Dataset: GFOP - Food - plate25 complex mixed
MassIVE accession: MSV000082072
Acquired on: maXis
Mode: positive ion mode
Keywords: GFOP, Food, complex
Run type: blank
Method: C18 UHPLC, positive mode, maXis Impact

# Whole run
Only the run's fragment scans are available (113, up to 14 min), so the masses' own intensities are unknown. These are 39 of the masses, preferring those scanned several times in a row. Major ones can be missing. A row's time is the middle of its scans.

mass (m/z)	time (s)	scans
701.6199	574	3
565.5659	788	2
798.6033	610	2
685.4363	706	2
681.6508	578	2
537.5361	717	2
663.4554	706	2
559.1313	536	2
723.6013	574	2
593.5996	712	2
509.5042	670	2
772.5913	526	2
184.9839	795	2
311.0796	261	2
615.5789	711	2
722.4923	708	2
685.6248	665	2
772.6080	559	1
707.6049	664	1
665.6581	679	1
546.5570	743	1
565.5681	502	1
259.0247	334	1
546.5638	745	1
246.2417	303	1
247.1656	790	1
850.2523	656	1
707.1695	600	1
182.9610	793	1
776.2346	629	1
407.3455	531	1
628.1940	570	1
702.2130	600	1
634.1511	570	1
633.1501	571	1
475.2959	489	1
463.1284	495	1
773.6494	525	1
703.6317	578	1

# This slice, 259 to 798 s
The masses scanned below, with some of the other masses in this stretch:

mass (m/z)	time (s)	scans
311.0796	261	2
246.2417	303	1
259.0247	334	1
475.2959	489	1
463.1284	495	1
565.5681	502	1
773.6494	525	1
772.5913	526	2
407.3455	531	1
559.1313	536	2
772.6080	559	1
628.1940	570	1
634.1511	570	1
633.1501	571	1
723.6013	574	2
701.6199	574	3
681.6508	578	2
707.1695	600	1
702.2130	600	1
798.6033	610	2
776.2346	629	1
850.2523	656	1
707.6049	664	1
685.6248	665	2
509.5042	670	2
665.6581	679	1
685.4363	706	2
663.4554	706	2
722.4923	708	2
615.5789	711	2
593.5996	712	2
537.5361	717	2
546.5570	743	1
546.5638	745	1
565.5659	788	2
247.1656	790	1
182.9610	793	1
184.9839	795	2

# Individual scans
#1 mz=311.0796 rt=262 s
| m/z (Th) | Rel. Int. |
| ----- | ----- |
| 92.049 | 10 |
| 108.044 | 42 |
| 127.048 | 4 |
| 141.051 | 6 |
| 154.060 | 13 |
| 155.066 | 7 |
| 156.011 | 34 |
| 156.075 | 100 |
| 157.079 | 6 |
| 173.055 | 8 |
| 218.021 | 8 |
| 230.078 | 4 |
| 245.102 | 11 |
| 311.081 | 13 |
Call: [M+H]+ of C12H14N4O4S, probably Sulfadimethoxine, COc1cc(NS(=O)(=O)c2ccc(N)cc2)nc(OC)n1. (p = 0.79). Likely class: Benzene and substituted derivatives.
Fragment ions:
- 92.049 C6H6N+
- 108.044 C6H6NO+
- 154.060 C6H8N3O2+
- 156.011 C6H6NO2S+
- 173.055 C6H9N2O4+
- 245.102 C12H13N4O2+ (H2O2S lost)
- 311.081 C12H15N4O4S+ (precursor)
Possible structures for C12H14N4O4S [M+H]+ (probability):
- 79% Sulfadimethoxine, COc1cc(NS(=O)(=O)c2ccc(N)cc2)nc(OC)n1
- 9% sulphamoprine, COc1cc(OC)nc(NS(=O)(=O)c2ccc(N)cc2)n1
- 5% Sulfadoxine, COc1ncnc(NS(=O)(=O)c2ccc(N)cc2)c1OC
- 7% none of these

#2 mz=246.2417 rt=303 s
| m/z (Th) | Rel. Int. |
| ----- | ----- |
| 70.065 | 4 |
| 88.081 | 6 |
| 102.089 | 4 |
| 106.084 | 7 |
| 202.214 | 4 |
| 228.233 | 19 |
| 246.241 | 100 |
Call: Ion formula C14H32NO2+; adduct and structure open. This scan alone may not settle the call. (p = 0.96).
Fragment ions:
- 228.233 C14H30NO+ (H2O lost)
- 246.241 C14H32NO2+ (precursor)

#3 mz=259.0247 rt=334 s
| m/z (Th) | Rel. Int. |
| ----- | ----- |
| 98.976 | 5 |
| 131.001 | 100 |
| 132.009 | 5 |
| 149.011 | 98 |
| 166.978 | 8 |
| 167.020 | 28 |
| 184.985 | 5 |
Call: Reads as metal adduct ion. (p = 0.82)

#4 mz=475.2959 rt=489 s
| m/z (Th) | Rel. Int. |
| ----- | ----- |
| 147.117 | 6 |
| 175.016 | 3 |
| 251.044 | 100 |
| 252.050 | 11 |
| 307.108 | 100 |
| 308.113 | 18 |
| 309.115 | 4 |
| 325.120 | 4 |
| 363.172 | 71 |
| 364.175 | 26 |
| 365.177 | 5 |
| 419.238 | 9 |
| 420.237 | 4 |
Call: C28H44O4P+; most likely C28H43O4P as [M+H]+. No structure assigned. (p = 0.90). Likely class: Organic phosphoric acids and derivatives.
Fragment ions:
- 147.117 C11H15+
- 307.108 C16H20O4P+
- 363.172 C20H28O4P+

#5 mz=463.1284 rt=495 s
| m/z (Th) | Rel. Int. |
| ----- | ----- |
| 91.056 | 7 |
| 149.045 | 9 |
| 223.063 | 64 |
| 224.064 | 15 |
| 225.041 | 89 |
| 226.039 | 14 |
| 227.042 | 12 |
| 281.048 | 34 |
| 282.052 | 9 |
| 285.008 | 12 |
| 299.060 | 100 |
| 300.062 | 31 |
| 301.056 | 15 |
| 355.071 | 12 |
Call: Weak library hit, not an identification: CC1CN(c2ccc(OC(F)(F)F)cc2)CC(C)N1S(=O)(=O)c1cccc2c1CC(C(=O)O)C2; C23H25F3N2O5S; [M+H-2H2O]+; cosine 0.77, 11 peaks.

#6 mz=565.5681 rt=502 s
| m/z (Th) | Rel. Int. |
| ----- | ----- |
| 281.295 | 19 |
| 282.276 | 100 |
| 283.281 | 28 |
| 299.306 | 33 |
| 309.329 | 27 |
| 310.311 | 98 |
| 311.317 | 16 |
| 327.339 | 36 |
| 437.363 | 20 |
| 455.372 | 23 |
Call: Ion formula probably C36H73N2O2+. This spectrum alone may not be enough to confirm it.

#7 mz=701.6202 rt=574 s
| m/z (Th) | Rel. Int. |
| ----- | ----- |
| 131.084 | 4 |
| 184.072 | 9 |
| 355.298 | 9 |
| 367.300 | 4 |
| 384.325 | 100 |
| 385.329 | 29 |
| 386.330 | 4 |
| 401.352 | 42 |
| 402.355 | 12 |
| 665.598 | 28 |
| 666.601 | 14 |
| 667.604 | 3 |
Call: Ion formula probably C44H81N2O4+. (p = 0.67). Likely class: Fatty Acyls.
Fragment ions:
- 355.298 C25H39O+
- 384.325 C26H42NO+
- 401.352 C26H45N2O+
- 665.598 C44H77N2O2+ (2 H2O lost)
- 666.601 C44H78N2O2+•
Possible structures for C44H80N2O4 [M+H]+ (probability):
- 28% CCCCCCC(O)CCCCCCCCCCC(=O)NCc1cccc(CNC(=O)CCCCCCCCCCC(O)CCCCCC)c1
- 17% CCCCCCC(O)CCCCCCCCCCC(=O)NCc1ccc(CNC(=O)CCCCCCCCCCC(O)CCCCCC)cc1
- 3% CCCCCCCC(O)CCCCCCCCCC(=O)NCc1cccc(CNC(=O)CCCCCCCCCC(O)CCCCCCC)c1
- 52% none of these

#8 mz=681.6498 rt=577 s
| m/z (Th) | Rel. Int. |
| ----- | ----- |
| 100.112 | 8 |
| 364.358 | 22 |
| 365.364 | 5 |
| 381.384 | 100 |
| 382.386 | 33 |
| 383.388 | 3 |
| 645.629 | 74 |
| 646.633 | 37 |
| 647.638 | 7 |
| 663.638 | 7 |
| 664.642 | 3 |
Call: [M+H]+ of C42H84N2O4; a weak lead is CCCCCCC(O)CCCCCCCCCCC(=O)NCCCCCCNC(=O)CCCCCCCCCCC(O)CCCCCC or something close to it. (p = 0.51). Likely class: Fatty Acyls.
Fragment ions:
- 100.112 C6H14N+
- 364.358 C24H46NO+
- 381.384 C24H49N2O+
- 645.629 C42H81N2O2+ (2 H2O lost)
- 663.638 C42H83N2O3+ (H2O lost)

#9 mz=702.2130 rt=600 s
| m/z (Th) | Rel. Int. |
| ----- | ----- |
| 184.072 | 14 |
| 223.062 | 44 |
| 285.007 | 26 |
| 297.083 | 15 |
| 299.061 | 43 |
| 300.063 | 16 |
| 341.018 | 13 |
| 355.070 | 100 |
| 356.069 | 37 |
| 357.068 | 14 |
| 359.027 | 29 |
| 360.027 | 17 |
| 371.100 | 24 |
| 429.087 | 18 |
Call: Reads as siloxane background ion. (p = 0.95)

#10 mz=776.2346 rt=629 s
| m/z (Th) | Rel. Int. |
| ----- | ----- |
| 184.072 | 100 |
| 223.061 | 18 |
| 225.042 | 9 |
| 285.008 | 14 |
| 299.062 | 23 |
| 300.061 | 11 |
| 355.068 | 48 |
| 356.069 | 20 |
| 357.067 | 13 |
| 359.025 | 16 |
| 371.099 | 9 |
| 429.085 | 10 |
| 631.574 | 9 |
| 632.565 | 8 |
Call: Reads as siloxane background ion. (p = 0.95)

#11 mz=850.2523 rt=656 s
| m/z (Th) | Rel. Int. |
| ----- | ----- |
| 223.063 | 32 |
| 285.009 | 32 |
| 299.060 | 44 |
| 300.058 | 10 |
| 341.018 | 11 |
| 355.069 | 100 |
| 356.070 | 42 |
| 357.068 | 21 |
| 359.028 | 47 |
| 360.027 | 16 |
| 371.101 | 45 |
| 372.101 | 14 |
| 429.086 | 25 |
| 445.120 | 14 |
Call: Reads as siloxane background ion. (p = 0.95)

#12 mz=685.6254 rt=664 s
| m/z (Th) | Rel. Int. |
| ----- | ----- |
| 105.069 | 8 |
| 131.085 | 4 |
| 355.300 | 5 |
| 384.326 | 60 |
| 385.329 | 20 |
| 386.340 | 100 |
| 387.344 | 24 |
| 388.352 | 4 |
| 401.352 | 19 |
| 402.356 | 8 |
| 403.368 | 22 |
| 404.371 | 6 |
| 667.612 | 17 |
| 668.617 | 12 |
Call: Ion formula probably C44H81N2O3+. (p = 0.59).
Fragment ions:
- 105.069 C8H9+
- 355.300 C25H39O+
- 384.326 C26H42NO+
- 386.340 C26H44NO+
- 401.352 C26H45N2O+
- 403.368 C26H47N2O+
- 667.612 C44H79N2O2+ (H2O lost)
- 668.617 C44H80N2O2+•
Possible structures for C44H80N2O3 [M+H]+ (probability):
- 26% CCCCCCCCCCCCCCCCCC(=O)NCc1cccc(CNC(=O)CCCCCCCCCCC(O)CCCCCC)c1
- 74% none of these

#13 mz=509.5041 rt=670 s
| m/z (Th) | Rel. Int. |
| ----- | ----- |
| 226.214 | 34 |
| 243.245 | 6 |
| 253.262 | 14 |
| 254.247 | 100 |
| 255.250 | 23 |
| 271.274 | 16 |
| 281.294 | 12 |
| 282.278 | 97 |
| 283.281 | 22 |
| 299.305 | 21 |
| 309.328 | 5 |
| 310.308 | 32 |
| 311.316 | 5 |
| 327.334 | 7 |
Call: [M+H]+ of C32H64N2O2; a weak lead is N-[2-(tetradecanoylamino)ethyl]hexadecanamide, CCCCCCCCCCCCCCCC(=O)NCCNC(=O)CCCCCCCCCCCCC or something close to it. (p = 0.50). Likely class: Fatty Acyls.
Fragment ions:
- 253.262 C16H33N2+
- 254.247 C16H32NO+
- 271.274 C16H35N2O+
- 281.294 C18H37N2+
- 282.278 C18H36NO+
- 299.305 C18H39N2O+
- 309.328 C20H41N2+
- 310.308 C20H40NO+
- 327.334 C20H43N2O+

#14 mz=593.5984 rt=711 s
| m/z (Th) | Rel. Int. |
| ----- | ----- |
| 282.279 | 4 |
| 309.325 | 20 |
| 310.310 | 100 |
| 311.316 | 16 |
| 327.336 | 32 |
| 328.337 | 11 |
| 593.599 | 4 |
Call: [M+H]+ of C38H76N2O2; a weak lead is CCCCCCCCCCCCCCCCCC(=O)NCCNC(=O)CCCCCCCCCCCCCCCCC or something close to it. (p = 0.68). Likely class: Fatty Acyls.
Fragment ions:
- 282.279 C18H36NO+
- 309.325 C20H41N2+
- 310.310 C20H40NO+
- 327.336 C20H43N2O+
- 593.599 C38H77N2O2+ (precursor)

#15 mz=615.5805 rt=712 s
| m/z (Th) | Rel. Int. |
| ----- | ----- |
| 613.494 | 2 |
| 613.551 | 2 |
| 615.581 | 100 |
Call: Appears at about the same time as scan 14, and the two masses fit one molecule, C38H76N2O2, as [M+H]+ there and [M+Na]+ here. That would make the ion C38H76N2NaO2+.

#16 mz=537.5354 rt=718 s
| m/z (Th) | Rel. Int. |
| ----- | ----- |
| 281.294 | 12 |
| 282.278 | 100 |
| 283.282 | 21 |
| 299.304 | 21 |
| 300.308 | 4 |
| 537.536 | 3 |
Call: [M+H]+ of C34H68N2O2; a weak lead is N-[2-(hexadecanoylamino)ethyl]hexadecanamide, CCCCCCCCCCCCCCCC(=O)NCCNC(=O)CCCCCCCCCCCCCCC or something close to it. (p = 0.68). Likely class: Fatty Acyls.
Fragment ions:
- 281.294 C18H37N2+
- 282.278 C18H36NO+
- 299.304 C18H39N2O+
- 537.536 C34H69N2O2+ (precursor)

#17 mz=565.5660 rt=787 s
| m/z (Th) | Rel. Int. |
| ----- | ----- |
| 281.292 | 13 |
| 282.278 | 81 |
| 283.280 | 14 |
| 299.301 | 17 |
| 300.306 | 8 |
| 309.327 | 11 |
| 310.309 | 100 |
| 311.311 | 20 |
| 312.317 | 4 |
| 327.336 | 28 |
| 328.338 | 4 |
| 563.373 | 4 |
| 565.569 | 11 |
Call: [M+H]+ of C36H72N2O2; a weak lead is N-[2-(hexadecanoylamino)ethyl]octadecanamide, CCCCCCCCCCCCCCCCCC(=O)NCCNC(=O)CCCCCCCCCCCCCCC or something close to it. (p = 0.52). Likely class: Fatty Acyls.
Fragment ions:
- 282.278 C18H36NO+
- 309.327 C20H41N2+
- 310.309 C20H40NO+
- 327.336 C20H43N2O+
- 565.569 C36H73N2O2+ (precursor)
Possible structures for C36H72N2O2 [M+H]+ (probability):
- 43% N-[2-(hexadecanoylamino)ethyl]octadecanamide, CCCCCCCCCCCCCCCCCC(=O)NCCNC(=O)CCCCCCCCCCCCCCC
- 57% none of these

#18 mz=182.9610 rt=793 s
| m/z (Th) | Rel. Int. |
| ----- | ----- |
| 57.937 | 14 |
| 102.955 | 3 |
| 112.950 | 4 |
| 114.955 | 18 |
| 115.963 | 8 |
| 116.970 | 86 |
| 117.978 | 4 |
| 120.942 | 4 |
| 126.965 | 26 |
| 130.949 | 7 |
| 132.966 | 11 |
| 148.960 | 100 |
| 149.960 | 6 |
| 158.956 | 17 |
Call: Reads as inorganic or metal-containing ion. (p = 0.80)

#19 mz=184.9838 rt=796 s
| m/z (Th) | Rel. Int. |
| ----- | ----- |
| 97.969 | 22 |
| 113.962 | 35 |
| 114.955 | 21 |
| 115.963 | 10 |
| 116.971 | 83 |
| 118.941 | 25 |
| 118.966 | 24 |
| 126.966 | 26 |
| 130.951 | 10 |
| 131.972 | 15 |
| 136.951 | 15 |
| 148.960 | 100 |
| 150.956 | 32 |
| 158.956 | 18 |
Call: Reads as inorganic or metal-containing ion. (p = 0.80)

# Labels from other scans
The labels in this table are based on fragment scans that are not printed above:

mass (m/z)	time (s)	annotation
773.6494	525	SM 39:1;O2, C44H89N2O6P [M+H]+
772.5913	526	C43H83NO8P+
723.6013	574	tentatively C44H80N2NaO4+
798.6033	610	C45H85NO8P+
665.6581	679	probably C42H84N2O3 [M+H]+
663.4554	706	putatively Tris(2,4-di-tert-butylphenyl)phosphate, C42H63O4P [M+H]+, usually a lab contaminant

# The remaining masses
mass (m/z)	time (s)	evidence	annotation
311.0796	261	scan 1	likely Sulfadimethoxine, C12H14N4O4S [M+H]+, often an added standard
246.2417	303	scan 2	probably C14H32NO2+
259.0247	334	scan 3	probably a metal adduct ion
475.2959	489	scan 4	probably C28H43O4P [M+H]+
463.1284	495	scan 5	unknown
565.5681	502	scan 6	tentatively C36H73N2O2+
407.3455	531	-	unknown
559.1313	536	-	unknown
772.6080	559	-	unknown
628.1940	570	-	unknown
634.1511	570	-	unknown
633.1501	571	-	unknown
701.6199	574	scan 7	tentatively C44H81N2O4+
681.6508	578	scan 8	tentatively CCCCCCC(O)CCCCCCCCCCC(=O)NCCCCCCNC(=O)CCCCCCCCCCC(O)CCCCCC or an isomer, C42H84N2O4 [M+H]+, usually a lab contaminant
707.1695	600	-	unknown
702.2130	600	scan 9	probably a siloxane background ion
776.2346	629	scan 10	probably a siloxane background ion
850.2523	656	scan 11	probably a siloxane background ion
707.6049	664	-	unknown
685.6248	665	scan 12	tentatively C44H81N2O3+
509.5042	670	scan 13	tentatively N-[2-(tetradecanoylamino)ethyl]hexadecanamide or an isomer, C32H64N2O2 [M+H]+, usually a lab contaminant
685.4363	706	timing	probably [M+Na]+ of the molecule that gives 663.4554 (putatively Tris(2,4-di-tert-butylphenyl)phosphate), usually a lab contaminant
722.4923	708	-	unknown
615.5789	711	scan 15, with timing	probably [M+Na]+ of the molecule that gives 593.5996 (C38H76N2O2), usually a lab contaminant
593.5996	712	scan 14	tentatively CCCCCCCCCCCCCCCCCC(=O)NCCNC(=O)CCCCCCCCCCCCCCCCC or an isomer, C38H76N2O2 [M+H]+, usually a lab contaminant
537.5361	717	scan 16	tentatively N-[2-(hexadecanoylamino)ethyl]hexadecanamide or an isomer, C34H68N2O2 [M+H]+, usually a lab contaminant
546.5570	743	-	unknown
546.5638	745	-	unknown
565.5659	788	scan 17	tentatively N-[2-(hexadecanoylamino)ethyl]octadecanamide or an isomer, C36H72N2O2 [M+H]+, usually a lab contaminant
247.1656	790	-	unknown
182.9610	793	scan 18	probably an inorganic or metal-containing ion
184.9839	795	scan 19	probably an inorganic or metal-containing ion

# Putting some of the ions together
- At 706 s, 2 masses probably come from one molecule, putatively Tris(2,4-di-tert-butylphenyl)phosphate (C42H63O4P), usually a lab contaminant: 663.4554 [M+H]+ and 685.4363 [M+Na]+.
- At 712 s, 2 masses probably come from one molecule, tentatively CCCCCCCCCCCCCCCCCC(=O)NCCNC(=O)CCCCCCCCCCCCCCCCC or an isomer (C38H76N2O2), usually a lab contaminant: 593.5996 [M+H]+ and 615.5789 [M+Na]+.